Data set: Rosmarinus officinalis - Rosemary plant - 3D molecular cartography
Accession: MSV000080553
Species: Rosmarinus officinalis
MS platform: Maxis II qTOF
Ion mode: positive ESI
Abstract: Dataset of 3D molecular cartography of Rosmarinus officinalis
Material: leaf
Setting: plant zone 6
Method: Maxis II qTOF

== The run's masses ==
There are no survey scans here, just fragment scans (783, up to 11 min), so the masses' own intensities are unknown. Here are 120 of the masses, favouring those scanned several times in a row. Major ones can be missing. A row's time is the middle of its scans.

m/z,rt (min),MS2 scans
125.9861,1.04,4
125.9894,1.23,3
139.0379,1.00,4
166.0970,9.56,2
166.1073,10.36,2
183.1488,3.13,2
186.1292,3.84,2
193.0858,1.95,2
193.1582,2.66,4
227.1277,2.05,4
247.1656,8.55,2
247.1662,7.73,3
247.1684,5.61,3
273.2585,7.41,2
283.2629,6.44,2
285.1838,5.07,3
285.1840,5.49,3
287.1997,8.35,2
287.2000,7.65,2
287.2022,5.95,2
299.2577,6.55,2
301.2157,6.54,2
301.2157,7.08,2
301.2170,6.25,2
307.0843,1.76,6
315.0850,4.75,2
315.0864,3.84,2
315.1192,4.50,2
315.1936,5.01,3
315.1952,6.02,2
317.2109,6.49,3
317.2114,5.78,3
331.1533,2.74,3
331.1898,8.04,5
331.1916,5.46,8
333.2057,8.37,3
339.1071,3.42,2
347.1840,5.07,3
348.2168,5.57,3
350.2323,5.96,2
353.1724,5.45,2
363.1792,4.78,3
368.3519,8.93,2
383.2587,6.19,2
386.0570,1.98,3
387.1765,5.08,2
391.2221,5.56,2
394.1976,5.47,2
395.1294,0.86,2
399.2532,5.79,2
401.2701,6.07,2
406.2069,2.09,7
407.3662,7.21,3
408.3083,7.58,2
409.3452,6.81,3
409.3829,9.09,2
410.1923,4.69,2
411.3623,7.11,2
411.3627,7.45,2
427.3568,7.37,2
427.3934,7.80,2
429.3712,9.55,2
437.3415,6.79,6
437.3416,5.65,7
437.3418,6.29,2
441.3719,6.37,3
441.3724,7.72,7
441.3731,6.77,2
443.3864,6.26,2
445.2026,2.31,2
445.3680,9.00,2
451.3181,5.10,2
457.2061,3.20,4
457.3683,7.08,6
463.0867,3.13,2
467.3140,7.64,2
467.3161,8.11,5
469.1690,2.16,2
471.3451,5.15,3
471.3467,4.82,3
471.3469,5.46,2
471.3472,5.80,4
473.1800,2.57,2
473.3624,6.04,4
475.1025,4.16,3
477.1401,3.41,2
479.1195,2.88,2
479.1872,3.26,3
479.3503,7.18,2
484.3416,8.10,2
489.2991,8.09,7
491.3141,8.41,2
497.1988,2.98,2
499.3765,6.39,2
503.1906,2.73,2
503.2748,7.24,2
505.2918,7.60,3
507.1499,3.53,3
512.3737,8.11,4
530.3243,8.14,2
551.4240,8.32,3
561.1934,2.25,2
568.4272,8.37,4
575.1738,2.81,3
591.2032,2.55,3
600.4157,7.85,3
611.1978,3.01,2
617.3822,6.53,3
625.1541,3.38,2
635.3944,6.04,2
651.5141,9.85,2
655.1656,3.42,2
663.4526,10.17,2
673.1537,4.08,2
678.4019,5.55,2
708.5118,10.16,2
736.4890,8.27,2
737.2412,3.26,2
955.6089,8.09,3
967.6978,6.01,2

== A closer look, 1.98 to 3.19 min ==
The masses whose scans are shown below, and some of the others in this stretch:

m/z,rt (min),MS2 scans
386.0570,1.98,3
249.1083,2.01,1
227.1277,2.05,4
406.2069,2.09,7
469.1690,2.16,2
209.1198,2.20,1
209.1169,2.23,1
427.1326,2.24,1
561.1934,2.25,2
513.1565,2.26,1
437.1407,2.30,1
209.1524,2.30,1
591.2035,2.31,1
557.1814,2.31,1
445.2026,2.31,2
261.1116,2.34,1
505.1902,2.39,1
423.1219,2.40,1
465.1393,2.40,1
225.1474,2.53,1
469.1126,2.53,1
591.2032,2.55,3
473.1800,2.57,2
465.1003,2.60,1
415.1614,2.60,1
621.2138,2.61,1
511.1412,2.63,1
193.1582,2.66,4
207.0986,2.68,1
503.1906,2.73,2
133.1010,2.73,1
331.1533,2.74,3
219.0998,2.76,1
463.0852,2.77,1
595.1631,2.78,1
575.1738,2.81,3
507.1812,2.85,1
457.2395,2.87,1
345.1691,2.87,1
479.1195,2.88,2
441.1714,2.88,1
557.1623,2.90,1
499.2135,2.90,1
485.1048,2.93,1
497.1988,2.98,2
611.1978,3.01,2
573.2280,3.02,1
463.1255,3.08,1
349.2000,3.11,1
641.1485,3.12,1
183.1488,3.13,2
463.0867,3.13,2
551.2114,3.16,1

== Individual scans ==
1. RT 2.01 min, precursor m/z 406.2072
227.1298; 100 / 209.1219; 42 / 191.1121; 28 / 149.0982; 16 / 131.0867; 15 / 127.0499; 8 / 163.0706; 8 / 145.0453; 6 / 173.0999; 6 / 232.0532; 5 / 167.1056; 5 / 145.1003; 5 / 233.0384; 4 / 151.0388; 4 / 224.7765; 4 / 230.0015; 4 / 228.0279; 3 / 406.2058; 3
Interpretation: Composition C18H32NO9+; not identified further. A better scan would help confirm this.

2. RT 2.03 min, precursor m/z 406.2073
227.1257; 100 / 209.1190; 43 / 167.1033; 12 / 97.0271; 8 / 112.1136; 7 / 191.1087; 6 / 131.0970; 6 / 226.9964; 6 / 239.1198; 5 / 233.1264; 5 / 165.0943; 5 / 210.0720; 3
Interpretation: Composition C18H32NO9+; not identified further. A better scan would help confirm this.

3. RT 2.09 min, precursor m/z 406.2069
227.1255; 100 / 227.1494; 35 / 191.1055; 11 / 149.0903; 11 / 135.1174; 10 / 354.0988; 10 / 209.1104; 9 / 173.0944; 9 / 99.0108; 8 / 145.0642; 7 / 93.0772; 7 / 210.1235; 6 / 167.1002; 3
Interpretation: Composition C18H32NO9+; not identified further. A better scan would help confirm this. Much of the strong signal is not assigned to this ion.

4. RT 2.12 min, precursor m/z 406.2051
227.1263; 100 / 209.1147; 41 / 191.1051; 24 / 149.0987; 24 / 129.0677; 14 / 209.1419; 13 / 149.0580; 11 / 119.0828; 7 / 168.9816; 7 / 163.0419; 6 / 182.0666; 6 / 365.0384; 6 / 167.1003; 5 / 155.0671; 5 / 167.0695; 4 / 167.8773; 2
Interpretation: C18H32NO9+; most likely C18H28O9 as [M+NH4]+. No structure assigned. A better scan would help confirm this. Confidence 0.92.
Annotated peaks: 167.0695 C9H11O3+ | 182.0666 C5H12NO6+ | 191.1051 C12H15O2+ | 209.1419 C12H19NO2+• | 227.1263 C12H19O4+
Possible structures for C18H28O9 [M+NH4]+ (probability): 12:4+3O fatty acyl hexoside, O=C(O)CC1CCC(=O)C1CC=CCCOC1OC(CO)C(O)C(O)C1O, p=0.18 | something else, p=0.82

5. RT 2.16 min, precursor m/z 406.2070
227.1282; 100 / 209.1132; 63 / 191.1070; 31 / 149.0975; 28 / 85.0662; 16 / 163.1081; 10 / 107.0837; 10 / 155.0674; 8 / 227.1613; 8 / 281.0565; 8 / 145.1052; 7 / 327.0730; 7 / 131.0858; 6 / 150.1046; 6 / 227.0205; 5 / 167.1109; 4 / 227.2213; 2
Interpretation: C18H32NO9+; most likely C18H28O9 as [M+NH4]+. No structure assigned. A better scan would help confirm this. Confidence 0.92.
Annotated peaks: 131.0858 C10H11+ | 191.1070 C12H15O2+ | 227.1282 C12H19O4+
Possible structures for C18H28O9 [M+NH4]+ (probability): 12:4+3O fatty acyl hexoside, O=C(O)CC1CCC(=O)C1CC=CCCOC1OC(CO)C(O)C(O)C1O, p=0.18 | something else, p=0.82

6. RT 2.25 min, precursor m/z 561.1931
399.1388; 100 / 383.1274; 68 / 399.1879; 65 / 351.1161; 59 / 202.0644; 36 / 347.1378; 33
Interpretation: Ion formula probably C26H34NaO12+.

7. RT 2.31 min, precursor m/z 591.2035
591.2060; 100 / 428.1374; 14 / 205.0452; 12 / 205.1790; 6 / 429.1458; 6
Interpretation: Ion formula probably C27H36NaO13+. A better scan would help confirm this.

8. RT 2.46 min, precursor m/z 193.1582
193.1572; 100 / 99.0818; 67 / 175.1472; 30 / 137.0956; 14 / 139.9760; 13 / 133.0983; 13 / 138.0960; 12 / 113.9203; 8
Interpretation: Ion formula probably C13H21O+. A better scan would help confirm this.

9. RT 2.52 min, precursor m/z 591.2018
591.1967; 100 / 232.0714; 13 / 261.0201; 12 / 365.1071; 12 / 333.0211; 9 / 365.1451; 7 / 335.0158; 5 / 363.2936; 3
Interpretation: Candidate ion formulas, none certain: C22H36N2NaO15+ 0.15. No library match.

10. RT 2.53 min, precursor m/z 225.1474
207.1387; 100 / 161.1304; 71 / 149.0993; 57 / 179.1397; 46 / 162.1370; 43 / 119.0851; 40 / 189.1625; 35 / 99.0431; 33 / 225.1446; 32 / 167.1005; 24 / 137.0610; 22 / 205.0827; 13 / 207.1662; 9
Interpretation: Mass differences fit CH2O2 + H2O to 161.1304. Small ions: 119.0851 C9H11+. Formula: undetermined. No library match.

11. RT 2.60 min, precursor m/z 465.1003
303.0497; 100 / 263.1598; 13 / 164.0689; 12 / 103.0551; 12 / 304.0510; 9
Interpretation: Ion formula probably C21H21O12+. Confidence 0.59. Class: Flavonoids.
Annotated peaks: 103.0551 C8H7+ | 303.0497 C15H11O7+

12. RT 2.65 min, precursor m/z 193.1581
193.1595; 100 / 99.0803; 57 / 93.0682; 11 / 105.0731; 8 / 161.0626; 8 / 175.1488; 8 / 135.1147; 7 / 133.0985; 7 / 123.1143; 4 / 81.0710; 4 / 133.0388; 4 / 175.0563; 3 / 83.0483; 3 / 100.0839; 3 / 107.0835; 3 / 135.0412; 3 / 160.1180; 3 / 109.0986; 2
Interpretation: C13H21O+; most likely C13H20O as [M+H]+. No structure assigned. A better scan would help confirm this. Confidence 0.70.
Annotated peaks: 83.0483 C5H7O+ | 99.0803 C6H11O+ (C7H10 lost) | 175.1488 C13H19+ (H2O lost) | 193.1595 C13H21O+ precursor
Possible structures for C13H20O [M+H]+ (probability): Ionone, CC(=O)C=CC1C(C)=CCCC1(C)C, p=0.12 | pseudoionone, CC(=O)C=CC=C(C)CCC=C(C)C, p=0.12 | Edulan II, CC1CC=C2C(C)(C)CC=CC2(C)O1, p=0.03 | something else, p=0.73

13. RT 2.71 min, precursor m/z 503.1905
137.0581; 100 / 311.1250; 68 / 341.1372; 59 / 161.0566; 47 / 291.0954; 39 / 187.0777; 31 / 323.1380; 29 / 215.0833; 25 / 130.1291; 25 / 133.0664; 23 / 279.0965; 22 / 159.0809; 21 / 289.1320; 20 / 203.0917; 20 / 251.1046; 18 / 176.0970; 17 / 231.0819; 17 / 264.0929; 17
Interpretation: Composition C26H31O10+; not identified further. A better scan would help confirm this. Much of the strong signal is not assigned to this ion.

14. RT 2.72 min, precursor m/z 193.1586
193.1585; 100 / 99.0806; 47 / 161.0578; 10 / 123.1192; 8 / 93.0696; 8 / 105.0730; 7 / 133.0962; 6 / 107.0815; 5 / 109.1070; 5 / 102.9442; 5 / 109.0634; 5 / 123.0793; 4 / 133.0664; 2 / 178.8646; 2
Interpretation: Composition C13H21O+; not identified further. A better scan would help confirm this. Confidence 0.98.
Annotated peaks: 93.0696 C7H9+ | 99.0806 C6H11O+ (C7H10 lost) | 123.0793 C8H11O+ (C5H10 lost) | 193.1585 C13H21O+ precursor
Possible structures for C13H20O [M+H]+ (probability): beta-ionone, CC(=O)C=CC1=C(C)CCCC1(C)C, p=0.20 | something else, p=0.80

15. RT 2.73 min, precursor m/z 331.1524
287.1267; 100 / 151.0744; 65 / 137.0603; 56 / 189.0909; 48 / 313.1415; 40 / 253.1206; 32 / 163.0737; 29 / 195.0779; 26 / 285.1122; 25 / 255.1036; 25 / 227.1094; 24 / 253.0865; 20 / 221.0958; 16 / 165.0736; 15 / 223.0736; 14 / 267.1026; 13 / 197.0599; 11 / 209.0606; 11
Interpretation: Composition C19H23O5+; not identified further. Confidence 1.00.
Annotated peaks: 137.0603 C8H9O2+ | 151.0744 C9H11O2+ | 189.0909 C12H13O2+ | 197.0599 C13H9O2+ | 221.0958 C16H13O+ | 253.0865 C16H13O3+ | 253.1206 C17H17O2+ (C2H6O3 lost) | 267.1026 C17H15O3+ | 285.1122 C17H17O4+ (C2H6O lost) | 287.1267 C17H19O4+ (C2H4O lost) | 313.1415 C19H21O4+ (H2O lost)
Possible structures for C19H22O5 [M+H]+ (probability): Tetrahydrosappanone A Trimethyl Ether, COc1ccc2c(c1)OCC(Cc1ccc(OC)c(OC)c1)C2O, p=0.08 | COc1cc(C2Cc3cc(CCCO)cc(OC)c3O2)ccc1O (in silico), p=0.07 | Fragransol B, COc1cc(C2Oc3c(OC)cc(CCO)cc3C2C)ccc1O, p=0.04 | something else, p=0.81

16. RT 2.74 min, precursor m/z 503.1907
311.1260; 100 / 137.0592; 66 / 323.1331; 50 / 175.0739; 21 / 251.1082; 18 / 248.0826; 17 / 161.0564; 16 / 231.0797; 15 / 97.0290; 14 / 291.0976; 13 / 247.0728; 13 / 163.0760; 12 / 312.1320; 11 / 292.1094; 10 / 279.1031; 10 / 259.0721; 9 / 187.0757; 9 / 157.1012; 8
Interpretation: Composition C26H31O10+; not identified further. Confidence 1.00.
Annotated peaks: 97.0290 C5H5O2+ | 137.0592 C8H9O2+ | 157.1012 C12H13+ | 163.0760 C10H11O2+ | 187.0757 C12H11O2+ | 231.0797 C17H11O+ | 248.0826 C17H12O2+• | 292.1094 C19H16O3+• | 311.1260 C19H19O4+ | 323.1331 C13H23O9+

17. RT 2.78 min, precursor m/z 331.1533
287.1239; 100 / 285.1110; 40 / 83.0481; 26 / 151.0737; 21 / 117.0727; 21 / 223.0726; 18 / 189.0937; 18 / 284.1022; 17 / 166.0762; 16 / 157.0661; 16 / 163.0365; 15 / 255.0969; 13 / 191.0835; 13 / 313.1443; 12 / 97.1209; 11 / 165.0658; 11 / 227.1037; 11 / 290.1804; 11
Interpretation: Composition C19H23O5+; not identified further. A better scan would help confirm this. Much of the strong signal is not assigned to this ion.

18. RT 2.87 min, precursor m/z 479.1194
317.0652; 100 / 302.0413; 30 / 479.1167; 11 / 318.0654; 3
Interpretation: Composition C22H23O12+; not identified further. Confidence 1.00. Class: Flavonoids.
Annotated peaks: 302.0413 C15H10O7+• | 317.0652 C16H13O7+ | 479.1167 C22H23O12+ precursor

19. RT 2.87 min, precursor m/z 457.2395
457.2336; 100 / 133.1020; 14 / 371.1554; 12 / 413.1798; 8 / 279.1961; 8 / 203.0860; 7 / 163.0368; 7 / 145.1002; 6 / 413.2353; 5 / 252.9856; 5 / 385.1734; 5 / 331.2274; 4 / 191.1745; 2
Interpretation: Small ions: 145.1002 C11H13+, 133.1020 C10H13+. Formula: undetermined. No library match.

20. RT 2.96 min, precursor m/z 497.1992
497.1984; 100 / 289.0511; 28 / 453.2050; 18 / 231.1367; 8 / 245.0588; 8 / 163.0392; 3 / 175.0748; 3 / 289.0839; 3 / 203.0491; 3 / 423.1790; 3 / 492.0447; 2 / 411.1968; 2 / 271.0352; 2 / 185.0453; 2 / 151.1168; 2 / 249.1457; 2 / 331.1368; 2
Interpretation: C22H34NaO11+; most likely C22H34O11 as [M+Na]+. No structure assigned. Confidence 0.94.
Annotated peaks: 163.0392 C9H7O3+ | 175.0748 C11H11O2+ | 185.0453 C8H9O5+ | 245.0588 C17H9O2+ | 249.1457 C13H22NaO3+ | 289.0511 C9H14NaO9+ | 411.1968 C19H32NaO8+ (C3H2O3 lost) | 497.1984 C22H34NaO11+ precursor

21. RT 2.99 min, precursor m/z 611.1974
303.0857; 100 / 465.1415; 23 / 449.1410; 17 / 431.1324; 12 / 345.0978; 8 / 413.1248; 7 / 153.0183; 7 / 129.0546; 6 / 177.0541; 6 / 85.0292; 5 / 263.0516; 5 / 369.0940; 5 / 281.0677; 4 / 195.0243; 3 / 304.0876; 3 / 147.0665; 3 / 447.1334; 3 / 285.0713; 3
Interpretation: Neohesperidin, COc1ccc(C2CC(=O)c3c(O)cc(OC4OC(CO)C(O)C(O)C4OC4OC(C)C(O)C(O)C4O)cc3O2)cc1O or a close isomer (C28H34O15, [M+H]+). Confidence 0.94.
Annotated peaks: 85.0292 C4H5O2+ | 129.0546 C6H9O3+ | 153.0183 C7H5O4+ | 177.0541 C10H9O3+ | 303.0857 C16H15O6+ | 345.0978 C18H17O7+ | 369.0940 C20H17O7+ | 413.1248 C22H21O8+ | 431.1324 C22H23O9+ | 449.1410 C22H25O10+ | 465.1415 C22H25O11+

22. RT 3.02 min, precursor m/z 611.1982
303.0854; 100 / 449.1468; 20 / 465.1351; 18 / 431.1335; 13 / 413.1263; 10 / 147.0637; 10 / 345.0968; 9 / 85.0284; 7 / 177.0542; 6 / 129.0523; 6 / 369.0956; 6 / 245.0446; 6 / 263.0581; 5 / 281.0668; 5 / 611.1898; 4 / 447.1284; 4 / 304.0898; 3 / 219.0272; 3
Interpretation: Tentatively Hesperidin, COc1ccc(C2CC(=O)c3c(O)cc(OC4OC(COC5OC(C)C(O)C(O)C5O)C(O)C(O)C4O)cc3O2)cc1O or a related isomer (C28H34O15, [M+H]+). Confidence 0.66. Class: Flavonoids.
Annotated peaks: 85.0284 C4H5O2+ | 177.0542 C10H9O3+ | 245.0446 C13H9O5+ | 281.0668 C13H13O7+ | 303.0854 C16H15O6+ | 345.0968 C18H17O7+ | 369.0956 C20H17O7+ | 413.1263 C15H25O13+ | 431.1335 C22H23O9+ | 611.1898 C28H35O15+ precursor

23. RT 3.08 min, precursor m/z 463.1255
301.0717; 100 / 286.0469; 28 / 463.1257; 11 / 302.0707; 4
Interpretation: Composition C22H23O11+; not identified further. Confidence 0.94.
Annotated peaks: 286.0469 C15H10O6+• | 301.0717 C16H13O6+ | 463.1257 C22H23O11+ precursor

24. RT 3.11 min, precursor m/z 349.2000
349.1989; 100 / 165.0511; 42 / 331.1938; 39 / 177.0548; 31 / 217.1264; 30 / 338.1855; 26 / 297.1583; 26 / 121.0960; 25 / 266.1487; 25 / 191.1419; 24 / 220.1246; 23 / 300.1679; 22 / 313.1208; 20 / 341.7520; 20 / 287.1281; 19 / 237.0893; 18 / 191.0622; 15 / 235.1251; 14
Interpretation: Ion formula probably C20H29O5+. Much of the strong signal is not assigned to this ion.

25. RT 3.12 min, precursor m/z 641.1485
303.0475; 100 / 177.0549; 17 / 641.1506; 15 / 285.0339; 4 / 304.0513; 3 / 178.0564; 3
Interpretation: Composition C31H29O15+; not identified further. Confidence 0.98. Class: Flavonoids.
Annotated peaks: 177.0549 C10H9O3+ | 303.0475 C15H11O7+ | 641.1506 C31H29O15+ precursor

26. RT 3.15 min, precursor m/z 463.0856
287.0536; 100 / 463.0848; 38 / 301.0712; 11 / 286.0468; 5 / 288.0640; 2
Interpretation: C21H19O12+; most likely C21H18O12 as [M+H]+. No structure assigned. Confidence 0.79. Class: Flavonoids.
Annotated peaks: 287.0536 C15H11O6+ | 301.0712 C16H13O6+ | 463.0848 C21H19O12+ precursor
Possible structures (probability): Scutellarein-7-glucuronide, O=C(O)C1OC(Oc2cc3oc(-c4ccc(O)cc4)cc(=O)c3c(O)c2O)C(O)C(O)C1O as [M+H]+, p=0.28 | Luteolin 7-glucuronide, O=C(O)C1OC(Oc2cc(O)c3c(=O)cc(-c4ccc(O)c(O)c4)oc3c2)C(O)C(O)C1O as [M+H]+, p=0.13 | O=C(O)C1OC(Oc2cc3c(O)cc(O)cc3[o+]c2-c2ccc(O)c(O)c2)C(O)C(O)C1O as [M]+, p=0.05 | Isoscutellarein 8-o-glucuronide, O=C(O)C1OC(Oc2c(O)cc(O)c3c(=O)cc(-c4ccc(O)cc4)oc23)C(O)C(O)C1O as [M+H]+, p=0.04 | O=C(O)C1OC(Oc2cc(O)c3cc(O)c(-c4ccc(O)c(O)c4)[o+]c3c2)C(O)C(O)C1O as [M]+, p=0.03 | something else, p=0.47

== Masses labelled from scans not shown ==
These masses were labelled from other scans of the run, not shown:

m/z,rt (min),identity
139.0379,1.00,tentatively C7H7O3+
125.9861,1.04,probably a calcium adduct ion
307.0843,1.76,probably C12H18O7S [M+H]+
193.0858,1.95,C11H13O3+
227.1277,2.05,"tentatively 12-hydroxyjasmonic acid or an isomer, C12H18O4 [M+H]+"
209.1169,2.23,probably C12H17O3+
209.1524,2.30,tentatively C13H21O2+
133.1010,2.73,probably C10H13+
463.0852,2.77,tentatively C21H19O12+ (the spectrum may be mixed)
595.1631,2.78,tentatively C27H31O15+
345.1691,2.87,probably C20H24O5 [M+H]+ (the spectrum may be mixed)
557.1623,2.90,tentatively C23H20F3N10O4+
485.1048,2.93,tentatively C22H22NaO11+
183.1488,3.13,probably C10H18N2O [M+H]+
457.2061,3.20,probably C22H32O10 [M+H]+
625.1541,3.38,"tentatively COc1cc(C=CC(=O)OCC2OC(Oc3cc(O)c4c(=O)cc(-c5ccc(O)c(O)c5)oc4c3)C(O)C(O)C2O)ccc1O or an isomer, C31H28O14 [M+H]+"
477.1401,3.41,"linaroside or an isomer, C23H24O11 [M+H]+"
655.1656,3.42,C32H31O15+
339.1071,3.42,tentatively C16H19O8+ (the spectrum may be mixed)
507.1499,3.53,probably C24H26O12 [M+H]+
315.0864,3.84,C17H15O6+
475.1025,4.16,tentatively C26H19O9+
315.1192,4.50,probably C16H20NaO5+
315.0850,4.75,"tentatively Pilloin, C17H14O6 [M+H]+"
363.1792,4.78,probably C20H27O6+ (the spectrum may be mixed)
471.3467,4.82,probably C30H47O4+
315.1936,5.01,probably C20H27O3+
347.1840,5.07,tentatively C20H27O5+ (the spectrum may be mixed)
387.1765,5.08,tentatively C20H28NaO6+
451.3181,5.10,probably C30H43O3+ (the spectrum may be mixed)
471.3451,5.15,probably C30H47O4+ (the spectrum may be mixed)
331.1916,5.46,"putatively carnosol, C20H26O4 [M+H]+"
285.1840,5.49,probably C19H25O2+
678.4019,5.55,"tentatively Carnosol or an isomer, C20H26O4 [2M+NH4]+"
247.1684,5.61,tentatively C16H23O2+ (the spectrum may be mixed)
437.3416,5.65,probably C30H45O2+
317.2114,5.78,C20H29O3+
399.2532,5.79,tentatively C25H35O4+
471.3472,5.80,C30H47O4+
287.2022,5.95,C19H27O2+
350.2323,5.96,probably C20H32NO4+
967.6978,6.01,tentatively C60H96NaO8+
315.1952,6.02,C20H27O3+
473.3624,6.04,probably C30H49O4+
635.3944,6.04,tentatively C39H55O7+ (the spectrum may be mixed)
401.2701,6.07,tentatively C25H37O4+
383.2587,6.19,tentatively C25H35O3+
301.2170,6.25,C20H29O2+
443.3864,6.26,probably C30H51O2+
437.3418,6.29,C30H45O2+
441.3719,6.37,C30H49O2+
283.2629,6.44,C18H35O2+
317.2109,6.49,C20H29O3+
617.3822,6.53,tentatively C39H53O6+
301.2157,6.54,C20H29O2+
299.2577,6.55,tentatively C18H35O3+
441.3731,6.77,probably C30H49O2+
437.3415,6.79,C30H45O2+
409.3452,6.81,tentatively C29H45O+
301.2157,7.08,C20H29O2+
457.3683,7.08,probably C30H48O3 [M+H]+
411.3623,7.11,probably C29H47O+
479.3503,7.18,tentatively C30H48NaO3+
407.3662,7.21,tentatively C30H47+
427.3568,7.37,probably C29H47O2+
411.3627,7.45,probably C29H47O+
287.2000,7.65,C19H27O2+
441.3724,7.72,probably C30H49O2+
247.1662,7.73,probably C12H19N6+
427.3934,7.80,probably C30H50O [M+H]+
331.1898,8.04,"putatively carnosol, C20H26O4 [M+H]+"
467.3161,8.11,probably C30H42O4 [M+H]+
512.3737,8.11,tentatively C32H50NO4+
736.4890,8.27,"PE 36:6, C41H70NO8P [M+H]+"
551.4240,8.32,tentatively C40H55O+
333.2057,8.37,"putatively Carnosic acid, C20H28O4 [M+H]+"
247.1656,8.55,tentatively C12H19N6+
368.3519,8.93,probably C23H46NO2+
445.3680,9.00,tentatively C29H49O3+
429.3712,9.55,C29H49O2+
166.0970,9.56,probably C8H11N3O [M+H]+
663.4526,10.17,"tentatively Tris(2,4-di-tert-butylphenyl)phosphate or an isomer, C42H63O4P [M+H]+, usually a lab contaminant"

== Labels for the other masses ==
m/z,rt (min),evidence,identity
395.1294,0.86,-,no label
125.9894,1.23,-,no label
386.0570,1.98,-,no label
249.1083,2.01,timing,probably [M+Na]+ of the molecule that gives 227.1277 (tentatively 12-hydroxyjasmonic acid or an isomer)
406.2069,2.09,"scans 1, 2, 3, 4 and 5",probably C18H28O9 [M+NH4]+
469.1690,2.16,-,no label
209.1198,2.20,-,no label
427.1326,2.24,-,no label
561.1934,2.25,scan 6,tentatively C26H34NaO12+
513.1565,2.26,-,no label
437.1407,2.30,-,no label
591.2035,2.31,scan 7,tentatively C27H36NaO13+
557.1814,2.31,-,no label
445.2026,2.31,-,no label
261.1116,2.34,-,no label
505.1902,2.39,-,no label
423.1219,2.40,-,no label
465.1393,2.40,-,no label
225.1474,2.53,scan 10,no label
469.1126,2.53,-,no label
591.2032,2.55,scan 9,no label
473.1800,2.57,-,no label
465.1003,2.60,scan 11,tentatively C21H21O12+
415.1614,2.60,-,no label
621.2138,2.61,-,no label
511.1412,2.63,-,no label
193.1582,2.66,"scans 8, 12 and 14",probably C13H20O [M+H]+
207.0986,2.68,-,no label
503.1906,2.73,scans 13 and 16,probably C26H31O10+ (the spectrum may be mixed)
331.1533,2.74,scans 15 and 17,C19H23O5+
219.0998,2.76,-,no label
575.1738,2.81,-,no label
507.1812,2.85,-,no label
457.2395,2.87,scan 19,no label
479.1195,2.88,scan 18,C22H23O12+
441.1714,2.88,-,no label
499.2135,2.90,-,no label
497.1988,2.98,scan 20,probably C22H34O11 [M+Na]+
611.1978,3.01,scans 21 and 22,"Neohesperidin or an isomer, C28H34O15 [M+H]+"
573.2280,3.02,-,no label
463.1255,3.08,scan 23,C22H23O11+
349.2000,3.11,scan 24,tentatively C20H29O5+ (the spectrum may be mixed)
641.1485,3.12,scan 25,C31H29O15+
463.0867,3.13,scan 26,probably C21H18O12 [M+H]+
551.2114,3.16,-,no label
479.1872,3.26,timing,probably [M+Na]+ of the molecule that gives 457.2061 (C22H32O10)
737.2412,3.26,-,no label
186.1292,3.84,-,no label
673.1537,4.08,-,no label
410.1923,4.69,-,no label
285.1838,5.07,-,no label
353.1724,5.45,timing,probably [M+Na]+ of the molecule that gives 331.1916 (putatively carnosol)
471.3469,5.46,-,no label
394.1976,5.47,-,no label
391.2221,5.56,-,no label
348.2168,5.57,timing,probably [M+NH4]+ of the molecule that gives 678.4019 (tentatively Carnosol or an isomer)
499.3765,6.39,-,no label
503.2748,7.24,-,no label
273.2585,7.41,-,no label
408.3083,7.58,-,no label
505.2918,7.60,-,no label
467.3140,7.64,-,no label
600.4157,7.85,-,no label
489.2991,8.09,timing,probably [M+Na]+ of the molecule that gives 467.3161 (C30H42O4)
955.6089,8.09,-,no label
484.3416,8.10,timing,probably [M+NH4]+ of the molecule that gives 467.3161 (C30H42O4)
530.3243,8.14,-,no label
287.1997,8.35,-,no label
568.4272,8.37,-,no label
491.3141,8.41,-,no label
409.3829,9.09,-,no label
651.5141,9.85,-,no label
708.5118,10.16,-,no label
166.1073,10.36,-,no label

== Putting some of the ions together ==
- At 2.05 min, 2 masses probably come from one molecule, tentatively 12-hydroxyjasmonic acid or an isomer (C12H18O4): 227.1277 [M+H]+ and 249.1083 [M+Na]+.
- At 3.20 min, 2 masses probably come from one molecule, C22H32O10: 457.2061 [M+H]+ and 479.1872 [M+Na]+.
- At 5.46 min, 2 masses probably come from one molecule, putatively carnosol (C20H26O4): 331.1916 [M+H]+ and 353.1724 [M+Na]+.
- At 5.55 min, 2 masses probably come from one molecule, tentatively Carnosol or an isomer (C20H26O4): 678.4019 [2M+NH4]+ and 348.2168 [M+NH4]+.
- At 8.11 min, 3 masses probably come from one molecule, C30H42O4: 467.3161 [M+H]+, 489.2991 [M+Na]+ and 484.3416 [M+NH4]+.